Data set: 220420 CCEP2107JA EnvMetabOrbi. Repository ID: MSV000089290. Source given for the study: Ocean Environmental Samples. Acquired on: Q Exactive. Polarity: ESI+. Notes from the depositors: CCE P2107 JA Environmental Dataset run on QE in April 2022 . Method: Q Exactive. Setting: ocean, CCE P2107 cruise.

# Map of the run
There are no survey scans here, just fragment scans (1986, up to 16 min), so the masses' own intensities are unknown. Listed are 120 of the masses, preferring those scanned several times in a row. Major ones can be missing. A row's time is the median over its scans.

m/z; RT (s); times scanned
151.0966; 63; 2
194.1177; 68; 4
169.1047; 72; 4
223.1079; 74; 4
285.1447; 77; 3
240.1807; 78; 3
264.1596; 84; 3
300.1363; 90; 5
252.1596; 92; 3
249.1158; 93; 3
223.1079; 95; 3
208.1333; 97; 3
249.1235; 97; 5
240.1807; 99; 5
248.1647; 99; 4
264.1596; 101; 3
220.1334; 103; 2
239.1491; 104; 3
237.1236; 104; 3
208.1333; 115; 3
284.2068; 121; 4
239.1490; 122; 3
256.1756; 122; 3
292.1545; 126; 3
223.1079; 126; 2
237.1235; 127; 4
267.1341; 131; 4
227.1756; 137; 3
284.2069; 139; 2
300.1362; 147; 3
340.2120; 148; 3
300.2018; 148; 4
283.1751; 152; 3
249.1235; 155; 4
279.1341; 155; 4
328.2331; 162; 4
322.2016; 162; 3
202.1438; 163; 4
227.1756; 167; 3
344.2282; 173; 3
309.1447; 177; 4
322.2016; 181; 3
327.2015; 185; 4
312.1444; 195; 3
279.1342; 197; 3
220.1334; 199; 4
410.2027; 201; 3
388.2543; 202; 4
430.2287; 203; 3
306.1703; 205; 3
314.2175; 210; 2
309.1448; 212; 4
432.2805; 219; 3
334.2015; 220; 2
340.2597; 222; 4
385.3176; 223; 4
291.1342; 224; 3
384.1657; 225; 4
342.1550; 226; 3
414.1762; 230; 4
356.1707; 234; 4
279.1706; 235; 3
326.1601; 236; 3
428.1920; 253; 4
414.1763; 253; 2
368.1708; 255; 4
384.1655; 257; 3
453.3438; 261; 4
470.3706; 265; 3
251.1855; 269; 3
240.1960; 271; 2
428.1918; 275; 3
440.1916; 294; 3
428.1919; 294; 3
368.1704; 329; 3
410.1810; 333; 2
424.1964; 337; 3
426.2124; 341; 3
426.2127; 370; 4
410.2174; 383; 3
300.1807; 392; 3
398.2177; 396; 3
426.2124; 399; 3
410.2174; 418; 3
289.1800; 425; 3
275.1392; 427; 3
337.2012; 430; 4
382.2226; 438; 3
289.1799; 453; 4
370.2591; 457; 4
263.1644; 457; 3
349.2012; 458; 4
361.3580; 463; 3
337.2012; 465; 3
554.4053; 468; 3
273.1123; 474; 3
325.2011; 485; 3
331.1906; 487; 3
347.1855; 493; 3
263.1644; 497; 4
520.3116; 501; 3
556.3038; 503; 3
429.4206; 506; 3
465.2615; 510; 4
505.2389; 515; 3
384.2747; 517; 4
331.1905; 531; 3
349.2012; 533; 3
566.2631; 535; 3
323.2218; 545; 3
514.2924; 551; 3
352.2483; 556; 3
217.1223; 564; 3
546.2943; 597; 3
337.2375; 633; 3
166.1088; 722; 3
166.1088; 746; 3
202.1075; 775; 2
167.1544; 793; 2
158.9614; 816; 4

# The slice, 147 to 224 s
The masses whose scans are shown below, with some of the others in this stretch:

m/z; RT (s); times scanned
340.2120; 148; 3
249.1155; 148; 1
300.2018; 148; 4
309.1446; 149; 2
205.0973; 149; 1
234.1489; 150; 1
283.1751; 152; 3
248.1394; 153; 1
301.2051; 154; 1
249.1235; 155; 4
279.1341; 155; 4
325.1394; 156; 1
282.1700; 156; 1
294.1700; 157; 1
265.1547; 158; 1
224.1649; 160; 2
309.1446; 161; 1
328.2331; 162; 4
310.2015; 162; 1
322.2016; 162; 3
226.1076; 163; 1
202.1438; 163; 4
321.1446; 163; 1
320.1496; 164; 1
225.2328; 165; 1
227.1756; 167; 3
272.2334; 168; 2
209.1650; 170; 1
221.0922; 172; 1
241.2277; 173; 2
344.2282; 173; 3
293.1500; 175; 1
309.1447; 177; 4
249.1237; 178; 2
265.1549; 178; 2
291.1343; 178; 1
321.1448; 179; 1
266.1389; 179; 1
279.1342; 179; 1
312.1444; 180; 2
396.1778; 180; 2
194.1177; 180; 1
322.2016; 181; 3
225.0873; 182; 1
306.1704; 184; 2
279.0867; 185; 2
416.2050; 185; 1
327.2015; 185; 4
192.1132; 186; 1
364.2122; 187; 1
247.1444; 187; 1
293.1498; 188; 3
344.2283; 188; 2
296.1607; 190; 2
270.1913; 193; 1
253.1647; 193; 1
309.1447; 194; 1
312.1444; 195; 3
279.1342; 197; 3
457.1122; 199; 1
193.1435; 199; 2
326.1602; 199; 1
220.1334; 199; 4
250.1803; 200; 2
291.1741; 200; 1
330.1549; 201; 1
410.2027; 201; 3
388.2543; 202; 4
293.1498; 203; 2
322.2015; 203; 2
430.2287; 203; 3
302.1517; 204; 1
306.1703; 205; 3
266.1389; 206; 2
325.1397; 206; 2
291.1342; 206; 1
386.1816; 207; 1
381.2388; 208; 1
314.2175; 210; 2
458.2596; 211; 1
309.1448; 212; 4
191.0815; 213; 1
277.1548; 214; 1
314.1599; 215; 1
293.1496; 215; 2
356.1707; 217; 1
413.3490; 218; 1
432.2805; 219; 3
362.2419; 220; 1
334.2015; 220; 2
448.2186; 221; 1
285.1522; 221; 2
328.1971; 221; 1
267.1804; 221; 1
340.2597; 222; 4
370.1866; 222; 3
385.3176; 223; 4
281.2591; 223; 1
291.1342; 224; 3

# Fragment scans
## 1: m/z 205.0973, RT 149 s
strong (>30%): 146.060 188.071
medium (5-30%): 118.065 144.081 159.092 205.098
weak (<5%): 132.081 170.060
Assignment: Tryptophan, C11H12N2O2, [M+H]+, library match (level 2). SMILES NC(Cc1c[nH]c2ccccc12)C(=O)O The spectrum does not separate it from O=C(O)CNCc1c[nH]c2ccccc12.
Peak assignments:
118.065: C8H8N+ (C3H5NO2 lost)
132.081: C9H10N+ (C2H3NO2 lost)
144.081: C10H10N+ (CH3NO2 lost)
146.060: C9H8NO+ (C2H5NO lost)
159.092: C10H11N2+ (CH2O2 lost)
170.060: C11H8NO+ (H2O + NH3 lost)
188.071: C11H10NO2+ (NH3 lost)
205.098: C11H13N2O2+ (precursor)

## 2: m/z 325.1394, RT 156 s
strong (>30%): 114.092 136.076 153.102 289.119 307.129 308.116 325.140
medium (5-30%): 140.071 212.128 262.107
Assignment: Ion formula C15H21N2O6+; adduct and structure open.
Peak assignments:
114.092: C6H12NO+
136.076: C8H10NO+
140.071: C7H10NO2+
153.102: C8H13N2O+
212.128: C11H18NO3+
262.107: C14H16NO4+ (CH5NO2 lost)
289.119: C15H17N2O4+ (2 H2O lost)
307.129: C15H19N2O5+ (H2O lost)
325.140: C15H21N2O6+ (precursor)

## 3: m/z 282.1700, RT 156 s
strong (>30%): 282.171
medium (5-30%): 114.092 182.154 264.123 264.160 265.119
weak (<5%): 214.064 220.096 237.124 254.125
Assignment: Likely formula C15H23NO4 ([M+H]+, ion C15H24NO4+).
Peak assignments:
114.092: C6H12NO+
182.154: C11H20NO+
264.160: C15H22NO3+ (H2O lost)
282.171: C15H24NO4+ (precursor)

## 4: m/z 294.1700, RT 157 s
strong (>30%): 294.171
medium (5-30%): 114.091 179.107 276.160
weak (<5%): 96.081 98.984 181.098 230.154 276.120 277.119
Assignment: Ion formula C16H24NO4+; adduct and structure open.
Peak assignments:
96.081: C6H10N+
114.091: C6H12NO+
179.107: C11H15O2+
230.154: C15H20NO+ (CH2O2 + H2O lost)
276.160: C16H22NO3+ (H2O lost)
294.171: C16H24NO4+ (precursor)

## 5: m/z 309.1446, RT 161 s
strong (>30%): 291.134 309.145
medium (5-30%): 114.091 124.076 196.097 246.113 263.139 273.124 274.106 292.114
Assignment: Ion formula C15H21N2O5+; adduct and structure open.
Peak assignments:
114.091: C6H12NO+
124.076: C7H10NO+
196.097: C10H14NO3+
246.113: C14H16NO3+ (CH5NO2 lost)
263.139: C14H19N2O3+ (CH2O2 lost)
273.124: C15H17N2O3+ (2 H2O lost)
291.134: C15H19N2O4+ (H2O lost)
309.145: C15H21N2O5+ (precursor)

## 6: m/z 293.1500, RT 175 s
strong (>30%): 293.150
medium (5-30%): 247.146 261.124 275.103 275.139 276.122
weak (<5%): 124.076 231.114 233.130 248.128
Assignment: Ion formula C15H21N2O4+; adduct and structure open.
Peak assignments:
124.076: C7H10NO+
248.128: C14H18NO3+ (CH3NO lost)
261.124: C14H17N2O3+ (CH4O lost)
275.139: C15H19N2O3+ (H2O lost)
293.150: C15H21N2O4+ (precursor)

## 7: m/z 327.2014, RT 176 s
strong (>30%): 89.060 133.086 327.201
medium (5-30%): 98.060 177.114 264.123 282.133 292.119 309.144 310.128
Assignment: Best structure, with high confidence: heptaethylene glycol, OCCOCCOCCOCCOCCOCCOCCO (C14H30O8, [M+H]+). A better scan would help confirm this.
Candidates for C14H30O8 [M+H]+, with the chance of each:
heptaethylene glycol, OCCOCCOCCOCCOCCOCCOCCO (0.92)
none of these (0.08)
Peak assignments:
89.060: C4H9O2+
327.201: C14H31O8+ (precursor)

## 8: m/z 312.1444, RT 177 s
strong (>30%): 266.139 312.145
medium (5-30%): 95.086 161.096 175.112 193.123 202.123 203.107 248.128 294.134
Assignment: Likely formula C15H21NO6 ([M+H]+, ion C15H22NO6+).
Candidates for C15H21NO6 [M+H]+, with the chance of each:
Domoic acid, CC(=CC=CC(C)C(=O)O)C1CNC(C(=O)O)C1CC(=O)O (0.11)
none of these (0.89)
Peak assignments:
95.086: C7H11+
161.096: C11H13O+
175.112: C12H15O+
193.123: C12H17O2+
202.123: C13H16NO+
203.107: C13H15O2+
248.128: C14H18NO3+ (CH2O2 + H2O lost)
266.139: C14H20NO4+ (CH2O2 lost)
294.134: C15H20NO5+ (H2O lost)
312.145: C15H22NO6+ (precursor)

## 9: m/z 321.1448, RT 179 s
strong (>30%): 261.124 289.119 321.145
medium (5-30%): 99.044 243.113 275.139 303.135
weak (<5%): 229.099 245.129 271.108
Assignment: Ion formula C16H21N2O5+; adduct and structure open.
Peak assignments:
99.044: C5H7O2+
243.113: C14H15N2O2+ (C2H6O3 lost)
245.129: C14H17N2O2+ (C2H4O3 lost)
261.124: C14H17N2O3+ (C2H4O2 lost)
271.108: C15H15N2O3+
275.139: C15H19N2O3+ (CH2O2 lost)
289.119: C15H17N2O4+ (CH4O lost)
303.135: C16H19N2O4+ (H2O lost)
321.145: C16H21N2O5+ (precursor)

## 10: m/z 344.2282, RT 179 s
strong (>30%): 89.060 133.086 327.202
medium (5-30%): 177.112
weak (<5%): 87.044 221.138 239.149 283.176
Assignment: Best structure, with high confidence: heptaethylene glycol, OCCOCCOCCOCCOCCOCCOCCO (C14H30O8, [M+NH4]+).
Candidates for C14H30O8 [M+NH4]+, with the chance of each:
heptaethylene glycol, OCCOCCOCCOCCOCCOCCOCCO (0.96)
none of these (0.04)
Peak assignments:
89.060: C4H9O2+
177.112: C8H17O4+
327.202: C14H31O8+ (NH3 lost)

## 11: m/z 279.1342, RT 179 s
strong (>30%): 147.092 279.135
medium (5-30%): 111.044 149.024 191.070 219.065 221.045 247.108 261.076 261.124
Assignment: Ion formula C14H19N2O4+; adduct and structure open.
Peak assignments:
111.044: C6H7O2+
147.092: C9H11N2+
149.024: C8H5O3+
191.070: C11H11O3+ (C3H8N2O lost)
219.065: C12H11O4+ (C2H8N2 lost)
247.108: C13H15N2O3+ (CH4O lost)
261.124: C14H17N2O3+ (H2O lost)
279.135: C14H19N2O4+ (precursor)

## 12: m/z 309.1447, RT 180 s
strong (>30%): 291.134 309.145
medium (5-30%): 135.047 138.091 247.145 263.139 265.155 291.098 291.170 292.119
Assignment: Ion formula C15H21N2O5+; adduct and structure open.
Peak assignments:
138.091: C8H12NO+
247.145: C14H19N2O2+ (CH2O3 lost)
263.139: C14H19N2O3+ (CH2O2 lost)
265.155: C14H21N2O3+ (CO2 lost)
291.134: C15H19N2O4+ (H2O lost)
309.145: C15H21N2O5+ (precursor)

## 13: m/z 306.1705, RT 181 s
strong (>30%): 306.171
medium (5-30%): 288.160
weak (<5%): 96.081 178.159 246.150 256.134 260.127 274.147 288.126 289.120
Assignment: Ion formula C17H24NO4+; adduct and structure open.
Peak assignments:
96.081: C6H10N+
178.159: C12H20N+
246.150: C15H20NO2+ (C2H4O2 lost)
256.134: C16H18NO2+
260.127: C15H18NO3+ (C2H6O lost)
288.160: C17H22NO3+ (H2O lost)
306.171: C17H24NO4+ (precursor)

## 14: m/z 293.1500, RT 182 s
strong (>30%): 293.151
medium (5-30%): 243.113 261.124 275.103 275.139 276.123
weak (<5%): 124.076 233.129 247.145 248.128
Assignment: Ion formula C15H21N2O4+; adduct and structure open.
Peak assignments:
124.076: C7H10NO+
233.129: C13H17N2O2+ (C2H4O2 lost)
243.113: C14H15N2O2+
247.145: C14H19N2O2+ (CH2O2 lost)
248.128: C14H18NO3+ (CH3NO lost)
261.124: C14H17N2O3+ (CH4O lost)
275.139: C15H19N2O3+ (H2O lost)
276.123: C15H18NO4+ (NH3 lost)
293.151: C15H21N2O4+ (precursor)

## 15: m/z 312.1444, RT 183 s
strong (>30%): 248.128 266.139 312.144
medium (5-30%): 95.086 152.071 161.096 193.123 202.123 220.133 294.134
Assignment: Likely formula C15H21NO6 ([M+H]+, ion C15H22NO6+).
Candidates for C15H21NO6 [M+H]+, with the chance of each:
Domoic acid, CC(=CC=CC(C)C(=O)O)C1CNC(C(=O)O)C1CC(=O)O (0.36)
none of these (0.64)
Peak assignments:
95.086: C7H11+
152.071: C8H10NO2+
161.096: C11H13O+
193.123: C12H17O2+
202.123: C13H16NO+
220.133: C13H18NO2+ (C2H4O4 lost)
248.128: C14H18NO3+ (CH2O2 + H2O lost)
266.139: C14H20NO4+ (CH2O2 lost)
294.134: C15H20NO5+ (H2O lost)
312.144: C15H22NO6+ (precursor)

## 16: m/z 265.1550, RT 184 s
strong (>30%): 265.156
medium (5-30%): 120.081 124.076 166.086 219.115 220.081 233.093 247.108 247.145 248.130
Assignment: Ion formula C14H21N2O3+; adduct and structure open.
Peak assignments:
120.081: C8H10N+
124.076: C7H10NO+
166.086: C9H12NO2+ (C5H9NO lost)
247.145: C14H19N2O2+ (H2O lost)
265.156: C14H21N2O3+ (precursor)

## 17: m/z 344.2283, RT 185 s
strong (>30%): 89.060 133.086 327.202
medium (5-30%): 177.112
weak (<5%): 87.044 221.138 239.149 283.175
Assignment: Appears at about the same time as scan 7, and together they fit one molecule, C14H30O8, as [M+H]+ there and [M+NH4]+ here. Best structure, with high confidence: heptaethylene glycol, OCCOCCOCCOCCOCCOCCOCCO (C14H30O8, [M+NH4]+).
Candidates for C14H30O8 [M+NH4]+, with the chance of each:
heptaethylene glycol, OCCOCCOCCOCCOCCOCCOCCO (0.96)
none of these (0.04)
Peak assignments:
89.060: C4H9O2+
177.112: C8H17O4+
327.202: C14H31O8+ (NH3 lost)

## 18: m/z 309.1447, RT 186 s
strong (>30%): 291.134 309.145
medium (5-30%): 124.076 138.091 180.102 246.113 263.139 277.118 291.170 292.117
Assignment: Ion formula C15H21N2O5+; adduct and structure open.
Peak assignments:
124.076: C7H10NO+
138.091: C8H12NO+
180.102: C10H14NO2+
246.113: C14H16NO3+ (CH5NO2 lost)
263.139: C14H19N2O3+ (CH2O2 lost)
277.118: C14H17N2O4+ (CH4O lost)
291.134: C15H19N2O4+ (H2O lost)
309.145: C15H21N2O5+ (precursor)

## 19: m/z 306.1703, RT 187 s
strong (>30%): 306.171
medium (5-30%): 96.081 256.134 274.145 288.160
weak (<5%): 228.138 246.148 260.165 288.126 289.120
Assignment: Likely formula C17H23NO4 ([M+H]+, ion C17H24NO4+).
Peak assignments:
96.081: C6H10N+
228.138: C15H18NO+ (C2H6O3 lost)
246.148: C15H20NO2+ (C2H4O2 lost)
256.134: C16H18NO2+
260.165: C16H22NO2+ (CH2O2 lost)
274.145: C16H20NO3+ (CH4O lost)
288.160: C17H22NO3+ (H2O lost)
306.171: C17H24NO4+ (precursor)

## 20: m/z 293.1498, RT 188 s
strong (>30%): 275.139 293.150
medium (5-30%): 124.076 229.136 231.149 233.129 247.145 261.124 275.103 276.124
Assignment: Ion formula C15H21N2O4+; adduct and structure open.
Peak assignments:
124.076: C7H10NO+
231.149: C14H19N2O+ (CH2O3 lost)
233.129: C13H17N2O2+ (C2H4O2 lost)
247.145: C14H19N2O2+ (CH2O2 lost)
261.124: C14H17N2O3+ (CH4O lost)
275.139: C15H19N2O3+ (H2O lost)
276.124: C15H18NO4+ (NH3 lost)
293.150: C15H21N2O4+ (precursor)

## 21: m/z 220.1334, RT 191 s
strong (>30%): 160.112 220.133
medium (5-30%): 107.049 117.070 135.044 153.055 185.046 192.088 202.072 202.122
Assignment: Ion formula C13H18NO2+; adduct and structure open.
Candidates for C13H17NO2 [M+H]+, with the chance of each:
methyl (2S,5R)-5-benzylpyrrolidine-2-carboxylate, COC(=O)C1CCC(Cc2ccccc2)N1 (0.29)
methyl 6-phenylpiperidine-2-carboxylate, COC(=O)C1CCCC(c2ccccc2)N1 (0.03)
none of these (0.68)
Peak assignments:
107.049: C7H7O+
117.070: C9H9+
135.044: C8H7O2+ (C5H11N lost)
160.112: C11H14N+ (C2H4O2 lost)
202.122: C13H16NO+ (H2O lost)
220.133: C13H18NO2+ (precursor)

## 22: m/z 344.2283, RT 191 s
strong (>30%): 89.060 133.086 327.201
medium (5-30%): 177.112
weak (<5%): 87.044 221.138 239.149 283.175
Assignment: This mass peaks at the same time as that of scan 7, and together they fit one molecule, C14H30O8, as [M+H]+ there and [M+NH4]+ here. Best structure, with high confidence: heptaethylene glycol, OCCOCCOCCOCCOCCOCCOCCO (C14H30O8, [M+NH4]+). Class: Organooxygen compounds.
Candidates for C14H30O8 [M+NH4]+, with the chance of each:
heptaethylene glycol, OCCOCCOCCOCCOCCOCCOCCO (0.96)
none of these (0.04)
Peak assignments:
89.060: C4H9O2+
177.112: C8H17O4+
327.201: C14H31O8+ (NH3 lost)

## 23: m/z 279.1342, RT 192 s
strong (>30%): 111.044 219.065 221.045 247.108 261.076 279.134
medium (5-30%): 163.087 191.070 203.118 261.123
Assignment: Ion formula C14H19N2O4+; adduct and structure open.
Peak assignments:
111.044: C6H7O2+
163.087: C9H11N2O+
191.070: C11H11O3+ (C3H8N2O lost)
203.118: C12H15N2O+ (C2H4O3 lost)
219.065: C12H11O4+ (C2H8N2 lost)
247.108: C13H15N2O3+ (CH4O lost)
261.123: C14H17N2O3+ (H2O lost)
279.134: C14H19N2O4+ (precursor)

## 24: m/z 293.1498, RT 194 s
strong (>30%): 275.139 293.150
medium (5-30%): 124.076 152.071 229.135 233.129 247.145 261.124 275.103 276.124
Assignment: Ion formula C15H21N2O4+; adduct and structure open.
Peak assignments:
124.076: C7H10NO+
152.071: C8H10NO2+
233.129: C13H17N2O2+ (C2H4O2 lost)
247.145: C14H19N2O2+ (CH2O2 lost)
261.124: C14H17N2O3+ (CH4O lost)
275.139: C15H19N2O3+ (H2O lost)
276.124: C15H18NO4+ (NH3 lost)
293.150: C15H21N2O4+ (precursor)

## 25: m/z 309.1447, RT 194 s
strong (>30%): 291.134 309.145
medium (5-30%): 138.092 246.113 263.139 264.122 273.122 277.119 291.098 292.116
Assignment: Ion formula C15H21N2O5+; adduct and structure open.
Peak assignments:
138.092: C8H12NO+
246.113: C14H16NO3+ (CH5NO2 lost)
263.139: C14H19N2O3+ (CH2O2 lost)
277.119: C14H17N2O4+ (CH4O lost)
291.134: C15H19N2O4+ (H2O lost)
309.145: C15H21N2O5+ (precursor)

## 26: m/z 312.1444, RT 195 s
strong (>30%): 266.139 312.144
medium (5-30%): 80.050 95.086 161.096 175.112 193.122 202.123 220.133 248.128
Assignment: Likely formula C15H21NO6 ([M+H]+, ion C15H22NO6+).
Candidates for C15H21NO6 [M+H]+, with the chance of each:
Domoic acid, CC(=CC=CC(C)C(=O)O)C1CNC(C(=O)O)C1CC(=O)O (0.36)
none of these (0.64)
Peak assignments:
80.050: C5H6N+
95.086: C7H11+
161.096: C11H13O+
175.112: C12H15O+
193.122: C12H17O2+
202.123: C13H16NO+
220.133: C13H18NO2+ (C2H4O4 lost)
248.128: C14H18NO3+ (CH2O2 + H2O lost)
266.139: C14H20NO4+ (CH2O2 lost)
312.144: C15H22NO6+ (precursor)

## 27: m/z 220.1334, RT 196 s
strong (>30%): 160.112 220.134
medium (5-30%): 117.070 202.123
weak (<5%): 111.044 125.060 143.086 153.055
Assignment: Ion formula C13H18NO2+; adduct and structure open.
Peak assignments:
117.070: C9H9+
160.112: C11H14N+ (C2H4O2 lost)
202.123: C13H16NO+ (H2O lost)
220.134: C13H18NO2+ (precursor)

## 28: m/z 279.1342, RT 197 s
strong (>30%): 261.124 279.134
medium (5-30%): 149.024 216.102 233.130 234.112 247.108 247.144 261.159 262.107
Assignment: Ion formula C14H19N2O4+; adduct and structure open.
Peak assignments:
149.024: C8H5O3+
216.102: C13H14NO2+ (CH5NO2 lost)
234.112: C13H16NO3+ (CH3NO lost)
247.108: C13H15N2O3+ (CH4O lost)
261.124: C14H17N2O3+ (H2O lost)
262.107: C14H16NO4+ (NH3 lost)
279.134: C14H19N2O4+ (precursor)

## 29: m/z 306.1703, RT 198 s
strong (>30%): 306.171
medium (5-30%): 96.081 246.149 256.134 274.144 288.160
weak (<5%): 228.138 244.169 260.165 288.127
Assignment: Ion formula C17H24NO4+; adduct and structure open.
Peak assignments:
96.081: C6H10N+
228.138: C15H18NO+ (C2H6O3 lost)
244.169: C16H22NO+ (CH2O3 lost)
246.149: C15H20NO2+ (C2H4O2 lost)
256.134: C16H18NO2+
260.165: C16H22NO2+ (CH2O2 lost)
274.144: C16H20NO3+ (CH4O lost)
288.160: C17H22NO3+ (H2O lost)
306.171: C17H24NO4+ (precursor)

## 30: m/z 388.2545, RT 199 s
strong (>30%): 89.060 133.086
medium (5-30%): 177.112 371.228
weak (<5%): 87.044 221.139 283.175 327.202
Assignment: Best structure, with high confidence: Octaethylene glycol, OCCOCCOCCOCCOCCOCCOCCOCCO (C16H34O9, [M+NH4]+). Class: Organooxygen compounds.
Candidates for C16H34O9 [M+NH4]+, with the chance of each:
Octaethylene glycol, OCCOCCOCCOCCOCCOCCOCCOCCO (0.91)
none of these (0.09)
Peak assignments:
87.044: C4H7O2+
89.060: C4H9O2+
177.112: C8H17O4+
371.228: C16H35O9+ (NH3 lost)

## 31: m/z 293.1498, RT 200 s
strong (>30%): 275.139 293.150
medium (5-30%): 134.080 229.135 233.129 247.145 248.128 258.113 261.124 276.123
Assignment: Ion formula C15H21N2O4+; adduct and structure open.
Peak assignments:
229.135: C14H17N2O+ (CH2O2 + H2O lost)
233.129: C13H17N2O2+ (C2H4O2 lost)
247.145: C14H19N2O2+ (CH2O2 lost)
248.128: C14H18NO3+ (CH3NO lost)
258.113: C15H16NO3+ (H2O + NH3 lost)
261.124: C14H17N2O3+ (CH4O lost)
275.139: C15H19N2O3+ (H2O lost)
276.123: C15H18NO4+ (NH3 lost)
293.150: C15H21N2O4+ (precursor)

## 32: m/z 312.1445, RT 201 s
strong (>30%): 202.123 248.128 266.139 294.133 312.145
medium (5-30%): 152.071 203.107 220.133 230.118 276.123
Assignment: C15H21NO6, [M+H]+: 3-Pyrrolidineacetic acid, 2-carboxy-4-[(1Z,3E,5R)-5-carboxy-1-methyl-1,3-hexadien-1-yl]-, (2S,3S,4S)- or an isomer (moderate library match). CC(=CC=CC(C)C(=O)O)C1CNC(C(=O)O)C1CC(=O)O.
Peak assignments:
152.071: C8H10NO2+
202.123: C13H16NO+
203.107: C13H15O2+
220.133: C13H18NO2+ (C2H4O4 lost)
230.118: C14H16NO2+
248.128: C14H18NO3+ (CH2O2 + H2O lost)
266.139: C14H20NO4+ (CH2O2 lost)
276.123: C15H18NO4+ (2 H2O lost)
294.133: C15H20NO5+ (H2O lost)
312.145: C15H22NO6+ (precursor)

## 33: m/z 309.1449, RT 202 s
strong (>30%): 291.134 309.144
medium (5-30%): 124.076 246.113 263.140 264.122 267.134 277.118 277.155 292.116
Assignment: Ion formula C15H21N2O5+; adduct and structure open.
Peak assignments:
124.076: C7H10NO+
246.113: C14H16NO3+ (CH5NO2 lost)
263.140: C14H19N2O3+ (CH2O2 lost)
267.134: C13H19N2O4+ (C2H2O lost)
277.118: C14H17N2O4+ (CH4O lost)
291.134: C15H19N2O4+ (H2O lost)
309.144: C15H21N2O5+ (precursor)

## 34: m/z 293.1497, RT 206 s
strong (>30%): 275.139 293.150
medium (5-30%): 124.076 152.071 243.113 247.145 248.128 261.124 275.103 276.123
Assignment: Likely formula C15H20N2O4 ([M+H]+, ion C15H21N2O4+).
Candidates for C15H20N2O4 [M+H]+, with the chance of each:
Bripiodionen, CC(C)C1OC(=C2C(=O)C(CC(N)=O)N=C2O)C=CC1C (0.06)
Epiderstatin, CC1CC(C)C(O)=NC1=CC(=O)CC1CC(=O)N=C(O)C1 (0.05)
none of these (0.89)
Peak assignments:
124.076: C7H10NO+
152.071: C8H10NO2+
243.113: C14H15N2O2+
247.145: C14H19N2O2+ (CH2O2 lost)
248.128: C14H18NO3+ (CH3NO lost)
261.124: C14H17N2O3+ (CH4O lost)
275.139: C15H19N2O3+ (H2O lost)
276.123: C15H18NO4+ (NH3 lost)
293.150: C15H21N2O4+ (precursor)

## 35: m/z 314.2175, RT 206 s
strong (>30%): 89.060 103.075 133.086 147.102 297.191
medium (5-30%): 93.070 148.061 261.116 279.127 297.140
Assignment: Likely formula C13H28O7 ([M+NH4]+, ion C13H32NO7+).
Candidates for C13H28O7 [M+NH4]+, with the chance of each:
hexaethylene glycol monomethyl ether, COCCOCCOCCOCCOCCOCCO (0.46)
none of these (0.54)
Peak assignments:
89.060: C4H9O2+
93.070: C7H9+
103.075: C5H11O2+
147.102: C7H15O3+
297.191: C13H29O7+ (NH3 lost)

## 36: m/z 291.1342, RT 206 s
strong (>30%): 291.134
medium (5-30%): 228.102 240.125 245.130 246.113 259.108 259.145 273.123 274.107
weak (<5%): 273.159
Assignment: Ion formula C15H19N2O4+; adduct and structure open.
Peak assignments:
228.102: C14H14NO2+ (CH5NO2 lost)
245.130: C14H17N2O2+ (CH2O2 lost)
246.113: C14H16NO3+ (CH3NO lost)
259.108: C14H15N2O3+ (CH4O lost)
273.123: C15H17N2O3+ (H2O lost)
274.107: C15H16NO4+ (NH3 lost)
291.134: C15H19N2O4+ (precursor)

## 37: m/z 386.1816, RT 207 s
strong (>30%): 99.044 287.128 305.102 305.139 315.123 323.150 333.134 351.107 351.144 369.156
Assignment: Likely formula C18H24O8 ([M+NH4]+, ion C18H28NO8+).
Peak assignments:
99.044: C5H7O2+
287.128: C17H19O4+
305.102: C16H17O6+
305.139: C17H21O5+
315.123: C18H19O5+
323.150: C17H23O6+ (CH5NO2 lost)
333.134: C18H21O6+ (2 H2O + NH3 lost)
351.144: C18H23O7+ (H2O + NH3 lost)

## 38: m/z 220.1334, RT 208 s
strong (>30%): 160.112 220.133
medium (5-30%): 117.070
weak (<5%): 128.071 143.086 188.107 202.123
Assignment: Ion formula C13H18NO2+; adduct and structure open.
Peak assignments:
117.070: C9H9+
160.112: C11H14N+ (C2H4O2 lost)
188.107: C12H14NO+ (CH4O lost)
220.133: C13H18NO2+ (precursor)

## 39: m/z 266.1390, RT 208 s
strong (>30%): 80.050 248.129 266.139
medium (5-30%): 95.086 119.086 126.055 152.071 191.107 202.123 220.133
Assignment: Ion formula C14H20NO4+; adduct and structure open.
Peak assignments:
80.050: C5H6N+
95.086: C7H11+
119.086: C9H11+
126.055: C6H8NO2+
152.071: C8H10NO2+
191.107: C12H15O2+ (C2H5NO2 lost)
202.123: C13H16NO+ (CH2O2 + H2O lost)
220.133: C13H18NO2+ (CH2O2 lost)
248.129: C14H18NO3+ (H2O lost)
266.139: C14H20NO4+ (precursor)

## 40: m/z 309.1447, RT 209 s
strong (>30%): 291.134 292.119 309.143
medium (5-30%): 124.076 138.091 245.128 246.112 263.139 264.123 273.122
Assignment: Ion formula C15H21N2O5+; adduct and structure open.
Peak assignments:
124.076: C7H10NO+
138.091: C8H12NO+
245.128: C14H17N2O2+ (CH2O2 + H2O lost)
246.112: C14H16NO3+ (CH5NO2 lost)
263.139: C14H19N2O3+ (CH2O2 lost)
264.123: C14H18NO4+ (CH3NO lost)
291.134: C15H19N2O4+ (H2O lost)
292.119: C15H18NO5+ (NH3 lost)
309.143: C15H21N2O5+ (precursor)

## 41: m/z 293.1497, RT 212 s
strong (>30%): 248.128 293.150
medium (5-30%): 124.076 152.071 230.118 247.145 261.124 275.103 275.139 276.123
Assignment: Likely formula C15H20N2O4 ([M+H]+, ion C15H21N2O4+).
Candidates for C15H20N2O4 [M+H]+, with the chance of each:
Bripiodionen, CC(C)C1OC(=C2C(=O)C(CC(N)=O)N=C2O)C=CC1C (0.06)
Epiderstatin, CC1CC(C)C(O)=NC1=CC(=O)CC1CC(=O)N=C(O)C1 (0.05)
none of these (0.89)
Peak assignments:
124.076: C7H10NO+
152.071: C8H10NO2+
230.118: C14H16NO2+ (CH5NO2 lost)
247.145: C14H19N2O2+ (CH2O2 lost)
248.128: C14H18NO3+ (CH3NO lost)
261.124: C14H17N2O3+ (CH4O lost)
275.139: C15H19N2O3+ (H2O lost)
276.123: C15H18NO4+ (NH3 lost)
293.150: C15H21N2O4+ (precursor)

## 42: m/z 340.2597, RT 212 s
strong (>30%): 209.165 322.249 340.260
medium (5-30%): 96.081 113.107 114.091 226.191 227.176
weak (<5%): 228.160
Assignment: Ion formula C18H34N3O3+; adduct and structure open.
Peak assignments:
96.081: C6H10N+
113.107: C6H13N2+
114.091: C6H12NO+
209.165: C12H21N2O+
226.191: C12H24N3O+
227.176: C12H23N2O2+
322.249: C18H32N3O2+ (H2O lost)
340.260: C18H34N3O3+ (precursor)

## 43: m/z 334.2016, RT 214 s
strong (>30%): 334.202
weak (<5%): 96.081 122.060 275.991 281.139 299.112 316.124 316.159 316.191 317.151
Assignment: Ion formula C19H28NO4+; adduct and structure open.
Candidates for C19H27NO4 [M+H]+, with the chance of each:
Drotebanol, COc1ccc2c(c1OC)C13CCN(C)C(C2)C1(O)CCC(O)C3 (0.24)
CC12CCC3C(CCC(=NO)C3(C)C)C1CC(C1=CCOC1=O)O2 (0.07)
CC12CCC3C(C(O)CC4CC(=O)C(=NO)CC43C)C1CCC2=O (0.05)
CC12CCC3C(CC(=NO)C4CC(=O)CCC43C)C1C(O)CC2=O (0.03)
none of these (0.61)
Peak assignments:
96.081: C6H10N+
122.060: C7H8NO+
316.191: C19H26NO3+ (H2O lost)
334.202: C19H28NO4+ (precursor)

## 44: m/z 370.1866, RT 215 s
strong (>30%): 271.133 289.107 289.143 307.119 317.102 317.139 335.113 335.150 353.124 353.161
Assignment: Likely formula C18H24O7 ([M+NH4]+, ion C18H28NO7+).
Peak assignments:
271.133: C17H19O3+
289.107: C16H17O5+
289.143: C17H21O4+
317.139: C18H21O5+ (2 H2O + NH3 lost)
335.150: C18H23O6+ (H2O + NH3 lost)

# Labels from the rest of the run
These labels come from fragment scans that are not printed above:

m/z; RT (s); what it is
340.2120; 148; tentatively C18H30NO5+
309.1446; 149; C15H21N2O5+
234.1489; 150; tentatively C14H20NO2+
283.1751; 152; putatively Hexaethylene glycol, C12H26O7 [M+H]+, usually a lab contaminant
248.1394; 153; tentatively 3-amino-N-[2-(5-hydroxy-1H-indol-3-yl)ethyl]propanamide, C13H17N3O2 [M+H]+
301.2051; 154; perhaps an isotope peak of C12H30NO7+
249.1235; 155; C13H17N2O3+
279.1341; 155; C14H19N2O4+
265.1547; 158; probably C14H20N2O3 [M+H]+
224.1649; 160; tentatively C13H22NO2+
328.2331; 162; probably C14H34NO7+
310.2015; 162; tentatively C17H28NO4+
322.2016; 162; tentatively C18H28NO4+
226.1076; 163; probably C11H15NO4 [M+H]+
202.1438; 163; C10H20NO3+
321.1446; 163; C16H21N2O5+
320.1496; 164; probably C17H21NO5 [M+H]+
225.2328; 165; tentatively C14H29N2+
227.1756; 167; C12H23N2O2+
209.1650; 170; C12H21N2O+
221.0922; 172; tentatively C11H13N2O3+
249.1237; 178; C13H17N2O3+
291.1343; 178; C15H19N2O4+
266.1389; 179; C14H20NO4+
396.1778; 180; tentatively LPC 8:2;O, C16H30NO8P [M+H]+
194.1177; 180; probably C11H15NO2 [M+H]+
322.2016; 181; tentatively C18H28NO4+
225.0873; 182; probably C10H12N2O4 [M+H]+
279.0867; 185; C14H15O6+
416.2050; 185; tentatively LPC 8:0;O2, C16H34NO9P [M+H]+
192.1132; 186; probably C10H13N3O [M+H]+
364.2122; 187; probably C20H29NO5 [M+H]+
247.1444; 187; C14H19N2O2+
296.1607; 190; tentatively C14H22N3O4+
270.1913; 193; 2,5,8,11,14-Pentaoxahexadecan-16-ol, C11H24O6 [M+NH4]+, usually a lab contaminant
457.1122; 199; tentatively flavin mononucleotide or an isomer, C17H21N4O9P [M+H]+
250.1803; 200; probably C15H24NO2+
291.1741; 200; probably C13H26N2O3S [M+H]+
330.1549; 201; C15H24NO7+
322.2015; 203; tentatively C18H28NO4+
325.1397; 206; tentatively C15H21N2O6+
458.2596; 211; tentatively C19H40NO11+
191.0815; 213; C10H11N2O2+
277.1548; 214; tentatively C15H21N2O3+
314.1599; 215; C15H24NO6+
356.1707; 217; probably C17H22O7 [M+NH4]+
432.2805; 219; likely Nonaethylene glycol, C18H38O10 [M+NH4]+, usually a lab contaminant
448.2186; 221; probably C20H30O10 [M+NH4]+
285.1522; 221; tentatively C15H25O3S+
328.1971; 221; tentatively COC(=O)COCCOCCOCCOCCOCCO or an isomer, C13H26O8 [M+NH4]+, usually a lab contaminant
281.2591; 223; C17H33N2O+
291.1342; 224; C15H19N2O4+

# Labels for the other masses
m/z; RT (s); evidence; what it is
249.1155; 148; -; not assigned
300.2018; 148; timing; probably [M+NH4]+ of the molecule that gives 283.1751 (putatively Hexaethylene glycol), usually a lab contaminant
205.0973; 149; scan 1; putatively Tryptophan or an isomer, C11H12N2O2 [M+H]+
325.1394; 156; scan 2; C15H21N2O6+
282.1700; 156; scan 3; probably C15H23NO4 [M+H]+
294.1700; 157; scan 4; C16H24NO4+
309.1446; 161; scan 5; C15H21N2O5+
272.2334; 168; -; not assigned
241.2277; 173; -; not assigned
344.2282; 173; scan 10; heptaethylene glycol, C14H30O8 [M+NH4]+, usually a lab contaminant
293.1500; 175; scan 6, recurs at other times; C15H21N2O4+ (perhaps background, or a peak's tail)
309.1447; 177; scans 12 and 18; C15H21N2O5+
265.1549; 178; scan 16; C14H21N2O3+
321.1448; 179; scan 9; C16H21N2O5+
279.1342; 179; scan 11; C14H19N2O4+
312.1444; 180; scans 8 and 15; probably C15H21NO6 [M+H]+
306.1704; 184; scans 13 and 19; probably C17H23NO4 [M+H]+
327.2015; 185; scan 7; likely heptaethylene glycol, C14H30O8 [M+H]+, usually a lab contaminant
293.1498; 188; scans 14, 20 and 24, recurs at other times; C15H21N2O4+ (perhaps background, or a peak's tail)
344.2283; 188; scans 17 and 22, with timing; probably [M+NH4]+ of the molecule that gives 327.2015 (likely heptaethylene glycol), usually a lab contaminant
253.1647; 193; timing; probably [M+H]+ of the molecule that gives 270.1913 (2,5,8,11,14-Pentaoxahexadecan-16-ol), usually a lab contaminant
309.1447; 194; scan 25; C15H21N2O5+
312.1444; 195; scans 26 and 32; tentatively 3-Pyrrolidineacetic acid, 2-carboxy-4-[(1Z,3E,5R)-5-carboxy-1-methyl-1,3-hexadien-1-yl]-, (2S,3S,4S)- or an isomer, C15H21NO6 [M+H]+
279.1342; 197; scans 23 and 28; C14H19N2O4+
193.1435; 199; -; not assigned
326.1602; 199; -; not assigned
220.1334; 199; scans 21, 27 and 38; C13H18NO2+
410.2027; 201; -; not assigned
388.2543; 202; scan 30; Octaethylene glycol, C16H34O9 [M+NH4]+, usually a lab contaminant
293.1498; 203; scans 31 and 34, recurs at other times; probably C15H20N2O4 [M+H]+ (perhaps background, or a peak's tail)
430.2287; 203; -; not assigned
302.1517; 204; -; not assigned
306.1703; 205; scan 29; C17H24NO4+
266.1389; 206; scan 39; C14H20NO4+
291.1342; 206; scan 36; C15H19N2O4+
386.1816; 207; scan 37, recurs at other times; probably C18H24O8 [M+NH4]+ (perhaps background, or a peak's tail)
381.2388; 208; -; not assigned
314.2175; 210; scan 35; probably C13H28O7 [M+NH4]+, in a PEG-type series, so probably a contaminant
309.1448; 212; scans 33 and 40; C15H21N2O5+
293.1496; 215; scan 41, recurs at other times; probably C15H20N2O4 [M+H]+ (perhaps background, or a peak's tail)
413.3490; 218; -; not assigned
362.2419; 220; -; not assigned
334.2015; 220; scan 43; C19H28NO4+
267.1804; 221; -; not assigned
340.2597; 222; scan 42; C18H34N3O3+
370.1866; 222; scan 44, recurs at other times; probably C18H24O7 [M+NH4]+ (perhaps background, or a peak's tail)
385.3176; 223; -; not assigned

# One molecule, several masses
- At 152 s, 2 masses probably come from one molecule, putatively Hexaethylene glycol (C12H26O7), usually a lab contaminant: 283.1751 [M+H]+ and 300.2018 [M+NH4]+.
- At 185 s, 2 masses probably come from one molecule, likely heptaethylene glycol (C14H30O8), usually a lab contaminant: 327.2015 [M+H]+ and 344.2283 [M+NH4]+.
- At 193 s, 2 masses probably come from one molecule, 2,5,8,11,14-Pentaoxahexadecan-16-ol (C11H24O6), usually a lab contaminant: 270.1913 [M+NH4]+ and 253.1647 [M+H]+.